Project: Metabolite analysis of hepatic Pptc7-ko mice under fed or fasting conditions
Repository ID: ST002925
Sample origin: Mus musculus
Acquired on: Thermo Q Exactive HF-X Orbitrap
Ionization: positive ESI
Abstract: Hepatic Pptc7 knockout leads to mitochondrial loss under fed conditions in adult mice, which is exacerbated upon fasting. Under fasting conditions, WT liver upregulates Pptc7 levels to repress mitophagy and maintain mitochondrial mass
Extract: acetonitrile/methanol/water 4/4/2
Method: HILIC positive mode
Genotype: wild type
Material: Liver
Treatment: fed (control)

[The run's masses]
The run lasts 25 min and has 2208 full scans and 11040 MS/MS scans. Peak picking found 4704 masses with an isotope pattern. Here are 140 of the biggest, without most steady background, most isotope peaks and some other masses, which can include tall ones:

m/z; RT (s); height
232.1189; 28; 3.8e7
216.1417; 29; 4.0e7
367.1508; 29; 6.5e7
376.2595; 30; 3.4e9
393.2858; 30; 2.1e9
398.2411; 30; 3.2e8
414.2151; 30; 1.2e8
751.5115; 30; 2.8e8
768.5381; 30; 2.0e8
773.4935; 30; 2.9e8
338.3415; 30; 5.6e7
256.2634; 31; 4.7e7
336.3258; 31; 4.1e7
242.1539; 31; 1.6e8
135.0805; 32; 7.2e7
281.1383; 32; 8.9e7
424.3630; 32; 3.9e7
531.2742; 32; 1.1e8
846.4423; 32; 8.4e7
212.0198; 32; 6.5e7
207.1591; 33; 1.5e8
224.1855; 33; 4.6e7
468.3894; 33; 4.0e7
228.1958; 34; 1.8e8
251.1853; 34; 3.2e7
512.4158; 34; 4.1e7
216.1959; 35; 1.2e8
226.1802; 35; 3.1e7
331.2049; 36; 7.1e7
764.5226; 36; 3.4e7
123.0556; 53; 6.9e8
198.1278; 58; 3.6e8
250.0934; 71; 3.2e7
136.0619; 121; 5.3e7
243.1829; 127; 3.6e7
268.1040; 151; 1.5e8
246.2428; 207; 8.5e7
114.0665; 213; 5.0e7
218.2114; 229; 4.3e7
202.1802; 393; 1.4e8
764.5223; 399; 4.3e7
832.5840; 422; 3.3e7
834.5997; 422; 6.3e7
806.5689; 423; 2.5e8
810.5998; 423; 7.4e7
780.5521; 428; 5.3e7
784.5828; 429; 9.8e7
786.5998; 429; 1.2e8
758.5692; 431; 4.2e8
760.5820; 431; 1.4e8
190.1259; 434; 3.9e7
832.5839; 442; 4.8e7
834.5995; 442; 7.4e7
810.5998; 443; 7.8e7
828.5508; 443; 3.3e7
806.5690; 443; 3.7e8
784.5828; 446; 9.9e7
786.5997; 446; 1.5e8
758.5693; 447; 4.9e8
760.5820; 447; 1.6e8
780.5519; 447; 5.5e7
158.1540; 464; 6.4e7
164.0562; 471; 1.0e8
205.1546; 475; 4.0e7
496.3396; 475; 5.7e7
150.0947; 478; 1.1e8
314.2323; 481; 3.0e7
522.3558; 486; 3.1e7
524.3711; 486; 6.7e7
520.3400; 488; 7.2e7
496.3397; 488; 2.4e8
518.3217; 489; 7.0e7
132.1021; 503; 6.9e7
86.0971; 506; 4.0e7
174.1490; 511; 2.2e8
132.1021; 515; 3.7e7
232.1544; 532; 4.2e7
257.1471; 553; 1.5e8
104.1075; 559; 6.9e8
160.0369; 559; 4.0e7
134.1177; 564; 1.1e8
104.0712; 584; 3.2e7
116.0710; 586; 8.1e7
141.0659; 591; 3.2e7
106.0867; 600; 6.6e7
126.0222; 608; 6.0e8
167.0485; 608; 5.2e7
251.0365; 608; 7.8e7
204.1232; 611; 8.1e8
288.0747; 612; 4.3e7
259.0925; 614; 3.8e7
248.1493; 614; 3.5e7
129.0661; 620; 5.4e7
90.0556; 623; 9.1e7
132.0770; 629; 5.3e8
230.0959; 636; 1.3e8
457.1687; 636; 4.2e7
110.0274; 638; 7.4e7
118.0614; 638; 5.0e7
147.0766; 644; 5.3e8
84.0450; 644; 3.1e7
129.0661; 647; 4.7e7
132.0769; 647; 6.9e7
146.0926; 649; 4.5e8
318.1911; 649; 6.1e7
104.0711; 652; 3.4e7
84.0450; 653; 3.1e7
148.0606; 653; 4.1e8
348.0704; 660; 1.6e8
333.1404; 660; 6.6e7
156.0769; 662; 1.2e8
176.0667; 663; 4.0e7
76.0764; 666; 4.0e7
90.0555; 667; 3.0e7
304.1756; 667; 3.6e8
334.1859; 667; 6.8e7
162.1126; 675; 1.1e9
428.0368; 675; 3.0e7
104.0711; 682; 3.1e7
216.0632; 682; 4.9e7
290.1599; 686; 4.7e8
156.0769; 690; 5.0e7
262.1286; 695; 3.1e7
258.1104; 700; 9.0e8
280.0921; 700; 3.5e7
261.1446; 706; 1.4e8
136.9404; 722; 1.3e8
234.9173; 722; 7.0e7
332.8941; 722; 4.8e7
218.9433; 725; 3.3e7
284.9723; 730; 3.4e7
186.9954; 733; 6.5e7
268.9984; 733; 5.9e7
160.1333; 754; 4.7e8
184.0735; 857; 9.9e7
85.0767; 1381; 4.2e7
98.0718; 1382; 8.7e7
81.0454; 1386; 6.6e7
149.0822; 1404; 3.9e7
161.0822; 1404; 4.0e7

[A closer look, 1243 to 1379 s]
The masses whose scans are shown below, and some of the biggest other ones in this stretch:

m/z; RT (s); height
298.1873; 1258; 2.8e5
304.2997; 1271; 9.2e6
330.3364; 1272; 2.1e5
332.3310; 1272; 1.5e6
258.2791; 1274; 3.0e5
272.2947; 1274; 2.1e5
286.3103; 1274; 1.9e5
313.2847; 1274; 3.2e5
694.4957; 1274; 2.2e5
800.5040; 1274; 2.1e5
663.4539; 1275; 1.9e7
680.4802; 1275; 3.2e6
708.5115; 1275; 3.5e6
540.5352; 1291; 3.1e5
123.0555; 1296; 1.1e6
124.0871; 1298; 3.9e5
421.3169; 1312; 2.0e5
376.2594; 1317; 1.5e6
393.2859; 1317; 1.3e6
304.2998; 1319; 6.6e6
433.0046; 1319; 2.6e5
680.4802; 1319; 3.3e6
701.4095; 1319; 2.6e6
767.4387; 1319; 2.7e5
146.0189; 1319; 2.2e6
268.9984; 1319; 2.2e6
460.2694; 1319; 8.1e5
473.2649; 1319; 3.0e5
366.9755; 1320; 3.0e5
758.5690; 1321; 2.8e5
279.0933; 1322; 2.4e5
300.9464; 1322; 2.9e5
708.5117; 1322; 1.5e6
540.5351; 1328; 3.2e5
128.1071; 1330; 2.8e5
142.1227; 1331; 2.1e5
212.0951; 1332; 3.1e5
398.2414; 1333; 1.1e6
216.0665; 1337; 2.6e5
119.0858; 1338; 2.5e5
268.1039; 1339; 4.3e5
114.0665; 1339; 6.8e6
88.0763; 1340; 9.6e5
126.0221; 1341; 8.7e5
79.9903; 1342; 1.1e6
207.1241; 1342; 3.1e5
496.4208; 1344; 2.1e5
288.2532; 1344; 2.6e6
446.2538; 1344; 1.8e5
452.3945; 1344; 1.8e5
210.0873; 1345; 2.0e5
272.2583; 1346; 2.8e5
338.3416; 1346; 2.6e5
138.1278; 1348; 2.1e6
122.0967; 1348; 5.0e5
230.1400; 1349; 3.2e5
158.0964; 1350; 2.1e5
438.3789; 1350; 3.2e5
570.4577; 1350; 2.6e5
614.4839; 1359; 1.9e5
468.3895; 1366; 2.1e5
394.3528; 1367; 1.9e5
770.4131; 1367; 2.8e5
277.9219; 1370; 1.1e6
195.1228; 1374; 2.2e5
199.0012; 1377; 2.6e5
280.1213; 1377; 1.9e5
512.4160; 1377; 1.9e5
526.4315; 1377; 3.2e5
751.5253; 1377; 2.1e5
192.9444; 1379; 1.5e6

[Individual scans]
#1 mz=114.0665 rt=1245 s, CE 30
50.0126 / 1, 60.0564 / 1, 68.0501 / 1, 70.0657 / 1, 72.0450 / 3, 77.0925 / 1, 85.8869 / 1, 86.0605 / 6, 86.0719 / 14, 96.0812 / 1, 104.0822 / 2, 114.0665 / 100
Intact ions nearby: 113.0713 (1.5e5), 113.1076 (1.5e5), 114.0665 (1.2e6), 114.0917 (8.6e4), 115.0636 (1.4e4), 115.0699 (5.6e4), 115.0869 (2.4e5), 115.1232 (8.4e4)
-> [M+H]+ of C4H7N3O; a weak lead is Creatinine, CN1CC(=O)NC1=N or something close to it.
Possible structures (probability): Creatinine, CN1CC(=O)NC1=N as [M+H]+: 36%; Creatine, CN(CC(=O)O)C(=N)N as [M+H-H2O]+: 7%; something else: 57%
Peaks: m/z 72.0450 C3H6NO+ loss of CH2N2; m/z 86.0719 C3H8N3+ loss of CO; m/z 114.0665 precursor

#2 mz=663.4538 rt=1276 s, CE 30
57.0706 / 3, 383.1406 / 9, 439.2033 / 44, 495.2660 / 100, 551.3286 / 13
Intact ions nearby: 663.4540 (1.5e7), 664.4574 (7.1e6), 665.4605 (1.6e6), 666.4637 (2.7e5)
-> Likely Tris(2,4-di-tert-butylphenyl)phosphate, CC(C)(C)c1ccc(OP(=O)(Oc2ccc(C(C)(C)C)cc2C(C)(C)C)Oc2ccc(C(C)(C)C)cc2C(C)(C)C)c(C(C)(C)C)c1 or a close isomer (C42H63O4P, [M+H]+). Likely class: Organic phosphoric acids and derivatives.
Possible structures for C42H63O4P [M+H]+ (probability): Tris(2,4-di-tert-butylphenyl)phosphate, CC(C)(C)c1ccc(OP(=O)(Oc2ccc(C(C)(C)C)cc2C(C)(C)C)Oc2ccc(C(C)(C)C)cc2C(C)(C)C)c(C(C)(C)C)c1: 43%; tris(3,5-ditert-butylphenyl) phosphate, CC(C)(C)c1cc(OP(=O)(Oc2cc(C(C)(C)C)cc(C(C)(C)C)c2)Oc2cc(C(C)(C)C)cc(C(C)(C)C)c2)cc(C(C)(C)C)c1: 3%; something else: 54%
Peaks: m/z 439.2033 C26H32O4P+; m/z 495.2660 C30H40O4P+ loss of C12H24; m/z 551.3286 C34H48O4P+ loss of C8H16

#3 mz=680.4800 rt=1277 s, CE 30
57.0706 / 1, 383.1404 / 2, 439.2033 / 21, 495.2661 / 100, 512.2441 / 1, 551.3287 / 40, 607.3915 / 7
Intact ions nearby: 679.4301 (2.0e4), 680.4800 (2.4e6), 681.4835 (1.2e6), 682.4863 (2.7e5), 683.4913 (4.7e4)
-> [M+NH4]+ of C42H63O4P; a weak lead is Tris(2,4-di-tert-butylphenyl)phosphate, CC(C)(C)c1ccc(OP(=O)(Oc2ccc(C(C)(C)C)cc2C(C)(C)C)Oc2ccc(C(C)(C)C)cc2C(C)(C)C)c(C(C)(C)C)c1 or something close to it.
Possible structures for C42H63O4P [M+NH4]+ (probability): Tris(2,4-di-tert-butylphenyl)phosphate, CC(C)(C)c1ccc(OP(=O)(Oc2ccc(C(C)(C)C)cc2C(C)(C)C)Oc2ccc(C(C)(C)C)cc2C(C)(C)C)c(C(C)(C)C)c1: 31%; tris(3,5-ditert-butylphenyl) phosphate, CC(C)(C)c1cc(OP(=O)(Oc2cc(C(C)(C)C)cc(C(C)(C)C)c2)Oc2cc(C(C)(C)C)cc(C(C)(C)C)c2)cc(C(C)(C)C)c1: 3%; something else: 66%
Peaks: m/z 439.2033 C26H32O4P+; m/z 495.2661 C30H40O4P+ loss of C12H27N; m/z 551.3287 C34H48O4P+ loss of C8H19N; m/z 607.3915 C38H56O4P+ loss of C4H11N

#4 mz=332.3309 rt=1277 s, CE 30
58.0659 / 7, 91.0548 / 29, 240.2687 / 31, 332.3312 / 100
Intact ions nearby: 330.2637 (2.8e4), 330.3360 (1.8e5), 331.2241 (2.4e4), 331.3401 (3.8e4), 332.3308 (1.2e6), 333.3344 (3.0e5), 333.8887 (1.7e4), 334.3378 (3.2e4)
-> Benzyl-dimethyl-tetradecylammonium, CCCCCCCCCCCCCC[N+](C)(C)Cc1ccccc1 or a close isomer (C23H42N, [M]+). Likely class: Benzene and substituted derivatives.
Peaks: m/z 58.0659 C3H8N+; m/z 91.0548 C7H7+; m/z 240.2687 C16H34N+ loss of C7H8; m/z 332.3312 precursor

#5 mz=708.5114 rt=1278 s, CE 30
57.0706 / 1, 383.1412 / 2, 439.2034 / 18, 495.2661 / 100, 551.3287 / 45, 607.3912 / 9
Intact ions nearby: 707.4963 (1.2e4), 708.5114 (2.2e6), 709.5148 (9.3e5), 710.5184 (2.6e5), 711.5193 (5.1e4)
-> Formula candidates: C44H71NO4P+, score 0.31.

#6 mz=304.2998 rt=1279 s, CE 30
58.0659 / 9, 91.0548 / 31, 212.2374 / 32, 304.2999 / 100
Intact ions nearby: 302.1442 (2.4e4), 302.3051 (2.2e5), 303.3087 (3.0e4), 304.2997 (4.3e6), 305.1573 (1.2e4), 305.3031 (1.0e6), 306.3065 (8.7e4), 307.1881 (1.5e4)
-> Benzododecinium, CCCCCCCCCCCC[N+](C)(C)Cc1ccccc1 or a close isomer (C21H38N, [M]+). Likely class: Benzene and substituted derivatives.
Possible structures for C21H38N [M]+ (probability): Benzododecinium, CCCCCCCCCCCC[N+](C)(C)Cc1ccccc1: 48%; something else: 52%
Peaks: m/z 58.0659 C3H8N+; m/z 91.0548 C7H7+; m/z 212.2374 C14H30N+ loss of C7H8; m/z 304.2999 precursor

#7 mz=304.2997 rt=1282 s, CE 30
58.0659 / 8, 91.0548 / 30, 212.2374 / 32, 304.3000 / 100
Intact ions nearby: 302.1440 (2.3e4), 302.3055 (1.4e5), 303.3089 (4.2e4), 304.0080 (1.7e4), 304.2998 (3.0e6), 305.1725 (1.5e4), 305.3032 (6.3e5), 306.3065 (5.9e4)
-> Benzododecinium, CCCCCCCCCCCC[N+](C)(C)Cc1ccccc1 or a close isomer (C21H38N, [M]+). Likely class: Benzene and substituted derivatives.
Possible structures for C21H38N [M]+ (probability): Benzododecinium, CCCCCCCCCCCC[N+](C)(C)Cc1ccccc1: 48%; something else: 52%
Peaks: m/z 58.0659 C3H8N+; m/z 91.0548 C7H7+; m/z 212.2374 C14H30N+ loss of C7H8; m/z 304.3000 precursor

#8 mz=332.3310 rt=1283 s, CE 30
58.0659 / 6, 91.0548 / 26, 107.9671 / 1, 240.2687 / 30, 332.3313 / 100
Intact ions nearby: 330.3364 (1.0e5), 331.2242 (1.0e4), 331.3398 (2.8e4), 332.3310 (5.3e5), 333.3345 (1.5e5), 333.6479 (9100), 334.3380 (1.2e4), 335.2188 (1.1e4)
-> Benzyl-dimethyl-tetradecylammonium, CCCCCCCCCCCCCC[N+](C)(C)Cc1ccccc1 or a close isomer (C23H42N, [M]+). Likely class: Benzene and substituted derivatives.
Peaks: m/z 58.0659 C3H8N+; m/z 91.0548 C7H7+; m/z 240.2687 C16H34N+ loss of C7H8; m/z 332.3313 precursor

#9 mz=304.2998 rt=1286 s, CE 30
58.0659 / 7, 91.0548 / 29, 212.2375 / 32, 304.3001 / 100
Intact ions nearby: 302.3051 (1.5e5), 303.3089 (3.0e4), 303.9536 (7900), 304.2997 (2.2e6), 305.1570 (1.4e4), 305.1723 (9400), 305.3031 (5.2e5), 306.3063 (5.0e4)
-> Benzododecinium, CCCCCCCCCCCC[N+](C)(C)Cc1ccccc1 or a close isomer (C21H38N, [M]+). Likely class: Benzene and substituted derivatives.
Possible structures for C21H38N [M]+ (probability): Benzododecinium, CCCCCCCCCCCC[N+](C)(C)Cc1ccccc1: 48%; something else: 52%
Peaks: m/z 58.0659 C3H8N+; m/z 91.0548 C7H7+; m/z 212.2375 C14H30N+ loss of C7H8; m/z 304.3001 precursor

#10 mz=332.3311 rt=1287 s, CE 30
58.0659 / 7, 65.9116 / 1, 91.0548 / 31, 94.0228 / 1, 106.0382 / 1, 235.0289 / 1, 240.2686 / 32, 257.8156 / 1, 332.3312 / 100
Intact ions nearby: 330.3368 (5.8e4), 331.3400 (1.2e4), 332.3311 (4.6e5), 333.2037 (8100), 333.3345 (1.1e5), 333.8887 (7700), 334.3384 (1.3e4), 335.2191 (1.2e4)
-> The ion is C23H42N+. Likely class: Benzene and substituted derivatives.
Peaks: m/z 58.0659 C3H8N+; m/z 91.0548 C7H7+; m/z 240.2686 C16H34N+ loss of C7H8; m/z 332.3312 precursor

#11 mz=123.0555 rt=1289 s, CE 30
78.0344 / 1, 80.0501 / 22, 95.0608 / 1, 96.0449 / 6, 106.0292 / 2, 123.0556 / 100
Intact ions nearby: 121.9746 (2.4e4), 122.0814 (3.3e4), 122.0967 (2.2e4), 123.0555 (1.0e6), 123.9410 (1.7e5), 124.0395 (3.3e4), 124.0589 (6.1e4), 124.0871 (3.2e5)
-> The ion is C6H7N2O+. Likely class: Pyridines and derivatives.
Peaks: m/z 78.0344 C5H4N+ loss of CH3NO; m/z 80.0501 C5H6N+ loss of HNCO; m/z 96.0449 C5H6NO+ loss of HCN; m/z 106.0292 C6H4NO+ loss of NH3; m/z 123.0556 precursor

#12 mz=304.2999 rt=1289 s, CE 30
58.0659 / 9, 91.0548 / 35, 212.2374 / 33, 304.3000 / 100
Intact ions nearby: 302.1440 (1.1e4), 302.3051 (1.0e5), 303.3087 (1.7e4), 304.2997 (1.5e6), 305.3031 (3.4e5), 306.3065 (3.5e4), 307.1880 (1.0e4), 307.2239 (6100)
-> Benzododecinium, CCCCCCCCCCCC[N+](C)(C)Cc1ccccc1 or a close isomer (C21H38N, [M]+). Likely class: Benzene and substituted derivatives.
Possible structures for C21H38N [M]+ (probability): Benzododecinium, CCCCCCCCCCCC[N+](C)(C)Cc1ccccc1: 48%; something else: 52%
Peaks: m/z 58.0659 C3H8N+; m/z 91.0548 C7H7+; m/z 212.2374 C14H30N+ loss of C7H8; m/z 304.3000 precursor

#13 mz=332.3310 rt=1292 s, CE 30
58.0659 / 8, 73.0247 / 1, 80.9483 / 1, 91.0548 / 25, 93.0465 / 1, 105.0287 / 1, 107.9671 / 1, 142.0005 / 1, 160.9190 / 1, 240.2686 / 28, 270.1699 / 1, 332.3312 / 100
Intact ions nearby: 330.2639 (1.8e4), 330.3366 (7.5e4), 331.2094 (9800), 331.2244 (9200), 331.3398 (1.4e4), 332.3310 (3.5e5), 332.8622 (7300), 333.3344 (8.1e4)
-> The ion is C23H42N+. Likely class: Benzene and substituted derivatives.
Peaks: m/z 58.0659 C3H8N+; m/z 91.0548 C7H7+; m/z 240.2686 C16H34N+ loss of C7H8; m/z 332.3312 precursor

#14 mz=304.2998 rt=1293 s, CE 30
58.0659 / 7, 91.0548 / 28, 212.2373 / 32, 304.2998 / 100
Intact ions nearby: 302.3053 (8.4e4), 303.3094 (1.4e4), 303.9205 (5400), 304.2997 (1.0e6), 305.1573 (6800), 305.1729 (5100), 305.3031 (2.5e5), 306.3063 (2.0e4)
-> Benzododecinium, CCCCCCCCCCCC[N+](C)(C)Cc1ccccc1 or a close isomer (C21H38N, [M]+). Likely class: Benzene and substituted derivatives.
Possible structures for C21H38N [M]+ (probability): Benzododecinium, CCCCCCCCCCCC[N+](C)(C)Cc1ccccc1: 48%; something else: 52%
Peaks: m/z 58.0659 C3H8N+; m/z 91.0548 C7H7+; m/z 212.2373 C14H30N+ loss of C7H8; m/z 304.2998 precursor

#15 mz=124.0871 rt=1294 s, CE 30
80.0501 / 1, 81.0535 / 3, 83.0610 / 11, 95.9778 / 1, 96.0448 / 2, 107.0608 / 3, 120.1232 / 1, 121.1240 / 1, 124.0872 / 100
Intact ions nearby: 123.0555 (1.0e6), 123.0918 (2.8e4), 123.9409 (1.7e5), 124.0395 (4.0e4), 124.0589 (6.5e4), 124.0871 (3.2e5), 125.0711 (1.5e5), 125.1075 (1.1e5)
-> The ion is C6H10N3+. Likely class: Diazines.
Peaks: m/z 80.0501 C5H6N+ loss of CH4N2; m/z 83.0610 C4H7N2+ loss of C2H3N; m/z 107.0608 C6H7N2+ loss of NH3; m/z 124.0872 precursor

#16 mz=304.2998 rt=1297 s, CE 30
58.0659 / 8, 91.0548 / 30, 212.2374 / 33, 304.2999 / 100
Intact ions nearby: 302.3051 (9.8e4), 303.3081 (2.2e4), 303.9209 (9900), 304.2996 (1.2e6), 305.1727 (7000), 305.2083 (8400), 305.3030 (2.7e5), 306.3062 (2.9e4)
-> Benzododecinium, CCCCCCCCCCCC[N+](C)(C)Cc1ccccc1 or a close isomer (C21H38N, [M]+). Likely class: Benzene and substituted derivatives.
Possible structures for C21H38N [M]+ (probability): Benzododecinium, CCCCCCCCCCCC[N+](C)(C)Cc1ccccc1: 48%; something else: 52%
Peaks: m/z 58.0659 C3H8N+; m/z 91.0548 C7H7+; m/z 212.2374 C14H30N+ loss of C7H8; m/z 304.2999 precursor

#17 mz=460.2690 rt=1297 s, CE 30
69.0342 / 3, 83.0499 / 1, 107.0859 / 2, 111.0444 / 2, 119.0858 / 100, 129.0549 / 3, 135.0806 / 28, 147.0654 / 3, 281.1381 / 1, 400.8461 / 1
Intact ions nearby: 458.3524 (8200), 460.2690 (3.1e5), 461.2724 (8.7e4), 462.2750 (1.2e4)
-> Formula only (level 4): ion C26H38NO6+; adduct uncertain.
Peaks: m/z 119.0858 C9H11+; m/z 135.0806 C9H11O+

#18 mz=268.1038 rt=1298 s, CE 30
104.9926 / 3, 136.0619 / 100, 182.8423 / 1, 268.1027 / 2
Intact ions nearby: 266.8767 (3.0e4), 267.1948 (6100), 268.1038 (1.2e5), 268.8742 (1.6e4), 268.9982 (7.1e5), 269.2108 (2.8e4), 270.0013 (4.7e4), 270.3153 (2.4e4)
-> The ion is C10H14N5O4+.
Possible structures for C10H13N5O4 [M+H]+ (probability): 2-(hydroxymethyl)-5-(2-imino-1H-purin-9-yl)oxolane-3,4-diol, N=c1nc2c(c[nH]1)ncn2C1OC(CO)C(O)C1O: 12%; Adenosine, Nc1ncnc2c1ncn2C1OC(CO)C(O)C1O: 9%; Nc1nncc2c1ncn2C1OC(CO)C(O)C1O: 4%; something else: 75%
Peaks: m/z 136.0619 C5H6N5+ loss of C5H8O4; m/z 268.1027 precursor

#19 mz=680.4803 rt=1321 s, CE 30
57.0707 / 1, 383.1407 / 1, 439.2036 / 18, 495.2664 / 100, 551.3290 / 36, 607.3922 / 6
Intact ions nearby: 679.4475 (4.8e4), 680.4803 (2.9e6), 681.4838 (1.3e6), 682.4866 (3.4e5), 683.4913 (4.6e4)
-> [M+NH4]+ of C42H63O4P; a weak lead is Tris(2,4-di-tert-butylphenyl)phosphate, CC(C)(C)c1ccc(OP(=O)(Oc2ccc(C(C)(C)C)cc2C(C)(C)C)Oc2ccc(C(C)(C)C)cc2C(C)(C)C)c(C(C)(C)C)c1 or something close to it.
Possible structures for C42H63O4P [M+NH4]+ (probability): Tris(2,4-di-tert-butylphenyl)phosphate, CC(C)(C)c1ccc(OP(=O)(Oc2ccc(C(C)(C)C)cc2C(C)(C)C)Oc2ccc(C(C)(C)C)cc2C(C)(C)C)c(C(C)(C)C)c1: 31%; tris(3,5-ditert-butylphenyl) phosphate, CC(C)(C)c1cc(OP(=O)(Oc2cc(C(C)(C)C)cc(C(C)(C)C)c2)Oc2cc(C(C)(C)C)cc(C(C)(C)C)c2)cc(C(C)(C)C)c1: 3%; something else: 66%
Peaks: m/z 439.2036 C26H32O4P+; m/z 495.2664 C30H40O4P+ loss of C12H27N; m/z 551.3290 C34H48O4P+ loss of C8H19N; m/z 607.3922 C38H56O4P+ loss of C4H11N

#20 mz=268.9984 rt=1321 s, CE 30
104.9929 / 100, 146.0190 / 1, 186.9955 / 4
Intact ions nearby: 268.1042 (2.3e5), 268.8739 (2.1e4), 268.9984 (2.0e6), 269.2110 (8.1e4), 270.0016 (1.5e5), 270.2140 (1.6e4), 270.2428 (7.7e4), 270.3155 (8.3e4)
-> Likely salt cluster ion: C6H9O6Na4+. This scan alone may not settle the call.

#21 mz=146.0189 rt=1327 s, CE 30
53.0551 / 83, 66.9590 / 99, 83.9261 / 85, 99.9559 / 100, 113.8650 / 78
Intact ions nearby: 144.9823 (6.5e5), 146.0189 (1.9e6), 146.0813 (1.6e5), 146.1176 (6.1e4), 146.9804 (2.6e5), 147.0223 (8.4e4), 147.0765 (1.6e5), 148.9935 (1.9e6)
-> Likely inorganic or metal-containing ion.

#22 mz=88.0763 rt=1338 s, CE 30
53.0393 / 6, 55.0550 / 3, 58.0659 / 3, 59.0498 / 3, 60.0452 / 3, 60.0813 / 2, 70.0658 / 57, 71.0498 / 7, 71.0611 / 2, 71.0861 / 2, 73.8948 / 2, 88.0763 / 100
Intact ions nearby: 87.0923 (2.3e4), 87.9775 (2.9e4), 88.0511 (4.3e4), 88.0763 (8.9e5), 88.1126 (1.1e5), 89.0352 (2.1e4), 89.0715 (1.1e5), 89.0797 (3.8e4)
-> Ion C4H10NO+, likely [M+H]+ of C4H9NO; structure open.
Possible structures for C4H9NO [M+H]+ (probability): 2-methylazetidin-2-ol, CC1(O)CCN1: 4%; 3-aminobut-3-en-2-ol, C=C(N)C(C)O: 4%; 1-imino-2-methylpropan-2-ol, CC(C)(O)C=N: 3%; something else: 89%
Peaks: m/z 53.0393 C4H5+ loss of H2O + NH3; m/z 58.0659 C3H8N+ loss of CH2O; m/z 59.0498 C3H7O+ loss of CH3N; m/z 60.0452 C2H6NO+ loss of C2H4; m/z 70.0658 C4H8N+ loss of H2O; m/z 71.0498 C4H7O+ loss of NH3; m/z 88.0763 precursor

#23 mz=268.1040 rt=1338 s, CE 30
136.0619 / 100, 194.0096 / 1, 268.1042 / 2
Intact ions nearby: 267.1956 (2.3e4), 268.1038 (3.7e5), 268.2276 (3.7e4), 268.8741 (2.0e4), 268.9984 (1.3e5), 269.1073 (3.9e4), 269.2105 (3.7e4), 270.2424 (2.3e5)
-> [M+H]+ of C10H13N5O4; best candidate, uncertain: Adenosine, Nc1ncnc2c1ncn2C1OC(CO)C(O)C1O. Likely class: Purine nucleosides.
Possible structures for C10H13N5O4 [M+H]+ (probability): Adenosine, Nc1ncnc2c1ncn2C1OC(CO)C(O)C1O: 64%; something else: 36%
Peaks: m/z 136.0619 C5H6N5+ loss of C5H8O4; m/z 268.1042 precursor

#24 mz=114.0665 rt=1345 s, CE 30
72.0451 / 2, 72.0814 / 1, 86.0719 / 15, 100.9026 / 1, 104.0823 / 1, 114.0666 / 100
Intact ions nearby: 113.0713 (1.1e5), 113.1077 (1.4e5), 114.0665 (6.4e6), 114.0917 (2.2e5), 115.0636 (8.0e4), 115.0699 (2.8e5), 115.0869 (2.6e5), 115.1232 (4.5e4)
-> Likely Creatinine, CN1CC(=O)NC1=N or a close isomer (C4H7N3O, [M+H]+).
Possible structures (probability): Creatinine, CN1CC(=O)NC1=N as [M+H]+: 36%; Creatine, CN(CC(=O)O)C(=N)N as [M+H-H2O]+: 5%; something else: 59%
Peaks: m/z 72.0451 C3H6NO+ loss of CH2N2; m/z 86.0719 C3H8N3+ loss of CO; m/z 114.0666 precursor

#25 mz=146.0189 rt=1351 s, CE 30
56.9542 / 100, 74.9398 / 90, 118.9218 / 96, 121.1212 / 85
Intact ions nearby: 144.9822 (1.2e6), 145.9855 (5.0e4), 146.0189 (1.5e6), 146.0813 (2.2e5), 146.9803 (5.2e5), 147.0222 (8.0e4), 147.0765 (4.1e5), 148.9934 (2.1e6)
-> Likely inorganic or metal-containing ion.

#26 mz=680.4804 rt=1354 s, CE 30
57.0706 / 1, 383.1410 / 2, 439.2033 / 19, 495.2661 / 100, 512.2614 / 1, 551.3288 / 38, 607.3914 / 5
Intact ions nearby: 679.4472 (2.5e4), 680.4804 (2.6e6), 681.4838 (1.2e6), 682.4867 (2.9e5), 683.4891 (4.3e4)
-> [M+NH4]+ of C42H63O4P; a weak lead is Tris(2,4-di-tert-butylphenyl)phosphate, CC(C)(C)c1ccc(OP(=O)(Oc2ccc(C(C)(C)C)cc2C(C)(C)C)Oc2ccc(C(C)(C)C)cc2C(C)(C)C)c(C(C)(C)C)c1 or something close to it.
Possible structures for C42H63O4P [M+NH4]+ (probability): Tris(2,4-di-tert-butylphenyl)phosphate, CC(C)(C)c1ccc(OP(=O)(Oc2ccc(C(C)(C)C)cc2C(C)(C)C)Oc2ccc(C(C)(C)C)cc2C(C)(C)C)c(C(C)(C)C)c1: 31%; tris(3,5-ditert-butylphenyl) phosphate, CC(C)(C)c1cc(OP(=O)(Oc2cc(C(C)(C)C)cc(C(C)(C)C)c2)Oc2cc(C(C)(C)C)cc(C(C)(C)C)c2)cc(C(C)(C)C)c1: 3%; something else: 66%
Peaks: m/z 439.2033 C26H32O4P+; m/z 495.2661 C30H40O4P+ loss of C12H27N; m/z 551.3288 C34H48O4P+ loss of C8H19N; m/z 607.3914 C38H56O4P+ loss of C4H11N

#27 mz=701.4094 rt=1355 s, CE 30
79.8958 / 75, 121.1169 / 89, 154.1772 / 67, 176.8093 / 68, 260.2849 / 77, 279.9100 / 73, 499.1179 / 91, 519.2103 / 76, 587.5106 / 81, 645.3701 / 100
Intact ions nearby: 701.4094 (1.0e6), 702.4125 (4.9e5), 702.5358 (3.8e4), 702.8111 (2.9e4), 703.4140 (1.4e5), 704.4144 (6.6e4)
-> The ion is C42H63KO4P+. This ion alone may not settle the call. Some main peaks are unassigned, so the spectrum may be mixed.

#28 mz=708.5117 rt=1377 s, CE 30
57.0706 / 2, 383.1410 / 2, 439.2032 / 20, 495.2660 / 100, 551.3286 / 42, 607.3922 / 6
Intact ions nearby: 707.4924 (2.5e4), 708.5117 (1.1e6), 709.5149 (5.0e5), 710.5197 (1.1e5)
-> Formula candidates: C44H71NO4P+, score 0.33.

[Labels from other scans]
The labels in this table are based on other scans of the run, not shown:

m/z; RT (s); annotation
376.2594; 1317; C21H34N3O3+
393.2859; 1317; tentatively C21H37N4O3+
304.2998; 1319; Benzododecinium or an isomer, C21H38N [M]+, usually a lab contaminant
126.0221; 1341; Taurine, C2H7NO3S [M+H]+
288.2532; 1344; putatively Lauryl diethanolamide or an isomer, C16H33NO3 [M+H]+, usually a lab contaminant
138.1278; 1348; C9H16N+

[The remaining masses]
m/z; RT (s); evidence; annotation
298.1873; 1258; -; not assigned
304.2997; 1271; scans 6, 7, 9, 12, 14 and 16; Benzododecinium or an isomer, C21H38N [M]+, usually a lab contaminant
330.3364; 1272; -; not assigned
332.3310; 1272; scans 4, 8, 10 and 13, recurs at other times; Benzyl-dimethyl-tetradecylammonium or an isomer, C23H42N [M]+, usually a lab contaminant (perhaps background, or a peak's tail)
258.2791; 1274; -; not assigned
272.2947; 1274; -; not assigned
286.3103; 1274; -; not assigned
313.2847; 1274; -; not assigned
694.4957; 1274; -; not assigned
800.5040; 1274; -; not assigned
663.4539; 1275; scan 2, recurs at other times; likely Tris(2,4-di-tert-butylphenyl)phosphate or an isomer, C42H63O4P [M+H]+, usually a lab contaminant (perhaps background, or a peak's tail)
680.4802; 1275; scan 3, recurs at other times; tentatively Tris(2,4-di-tert-butylphenyl)phosphate or an isomer, C42H63O4P [M+NH4]+, usually a lab contaminant (perhaps background, or a peak's tail)
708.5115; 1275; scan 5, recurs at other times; not assigned (perhaps background, or a peak's tail)
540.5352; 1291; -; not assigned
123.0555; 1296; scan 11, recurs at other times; C6H7N2O+ (perhaps background, or a peak's tail)
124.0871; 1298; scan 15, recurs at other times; C6H10N3+ (perhaps background, or a peak's tail)
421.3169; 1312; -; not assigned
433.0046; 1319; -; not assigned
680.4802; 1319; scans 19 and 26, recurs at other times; tentatively Tris(2,4-di-tert-butylphenyl)phosphate or an isomer, C42H63O4P [M+NH4]+, usually a lab contaminant (perhaps background, or a peak's tail)
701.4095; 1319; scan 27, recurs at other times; probably C42H63KO4P+ (the spectrum may be mixed) (perhaps background, or a peak's tail)
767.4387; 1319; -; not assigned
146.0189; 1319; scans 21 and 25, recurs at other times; probably an inorganic or metal-containing ion (perhaps background, or a peak's tail)
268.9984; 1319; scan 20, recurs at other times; probably a salt cluster ion (perhaps background, or a peak's tail)
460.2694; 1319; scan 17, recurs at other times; C26H38NO6+ (perhaps background, or a peak's tail)
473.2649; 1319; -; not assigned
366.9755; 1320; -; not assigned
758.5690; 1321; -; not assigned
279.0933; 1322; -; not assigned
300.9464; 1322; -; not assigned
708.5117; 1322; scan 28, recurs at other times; not assigned (perhaps background, or a peak's tail)
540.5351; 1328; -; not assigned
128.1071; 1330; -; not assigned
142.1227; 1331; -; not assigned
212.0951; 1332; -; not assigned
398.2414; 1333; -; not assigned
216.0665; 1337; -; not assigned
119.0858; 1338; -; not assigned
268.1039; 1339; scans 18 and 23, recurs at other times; tentatively Adenosine, C10H13N5O4 [M+H]+ (perhaps background, or a peak's tail)
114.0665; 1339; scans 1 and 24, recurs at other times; likely Creatinine or an isomer, C4H7N3O [M+H]+ (perhaps background, or a peak's tail)
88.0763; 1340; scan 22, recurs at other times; probably C4H9NO [M+H]+ (perhaps background, or a peak's tail)
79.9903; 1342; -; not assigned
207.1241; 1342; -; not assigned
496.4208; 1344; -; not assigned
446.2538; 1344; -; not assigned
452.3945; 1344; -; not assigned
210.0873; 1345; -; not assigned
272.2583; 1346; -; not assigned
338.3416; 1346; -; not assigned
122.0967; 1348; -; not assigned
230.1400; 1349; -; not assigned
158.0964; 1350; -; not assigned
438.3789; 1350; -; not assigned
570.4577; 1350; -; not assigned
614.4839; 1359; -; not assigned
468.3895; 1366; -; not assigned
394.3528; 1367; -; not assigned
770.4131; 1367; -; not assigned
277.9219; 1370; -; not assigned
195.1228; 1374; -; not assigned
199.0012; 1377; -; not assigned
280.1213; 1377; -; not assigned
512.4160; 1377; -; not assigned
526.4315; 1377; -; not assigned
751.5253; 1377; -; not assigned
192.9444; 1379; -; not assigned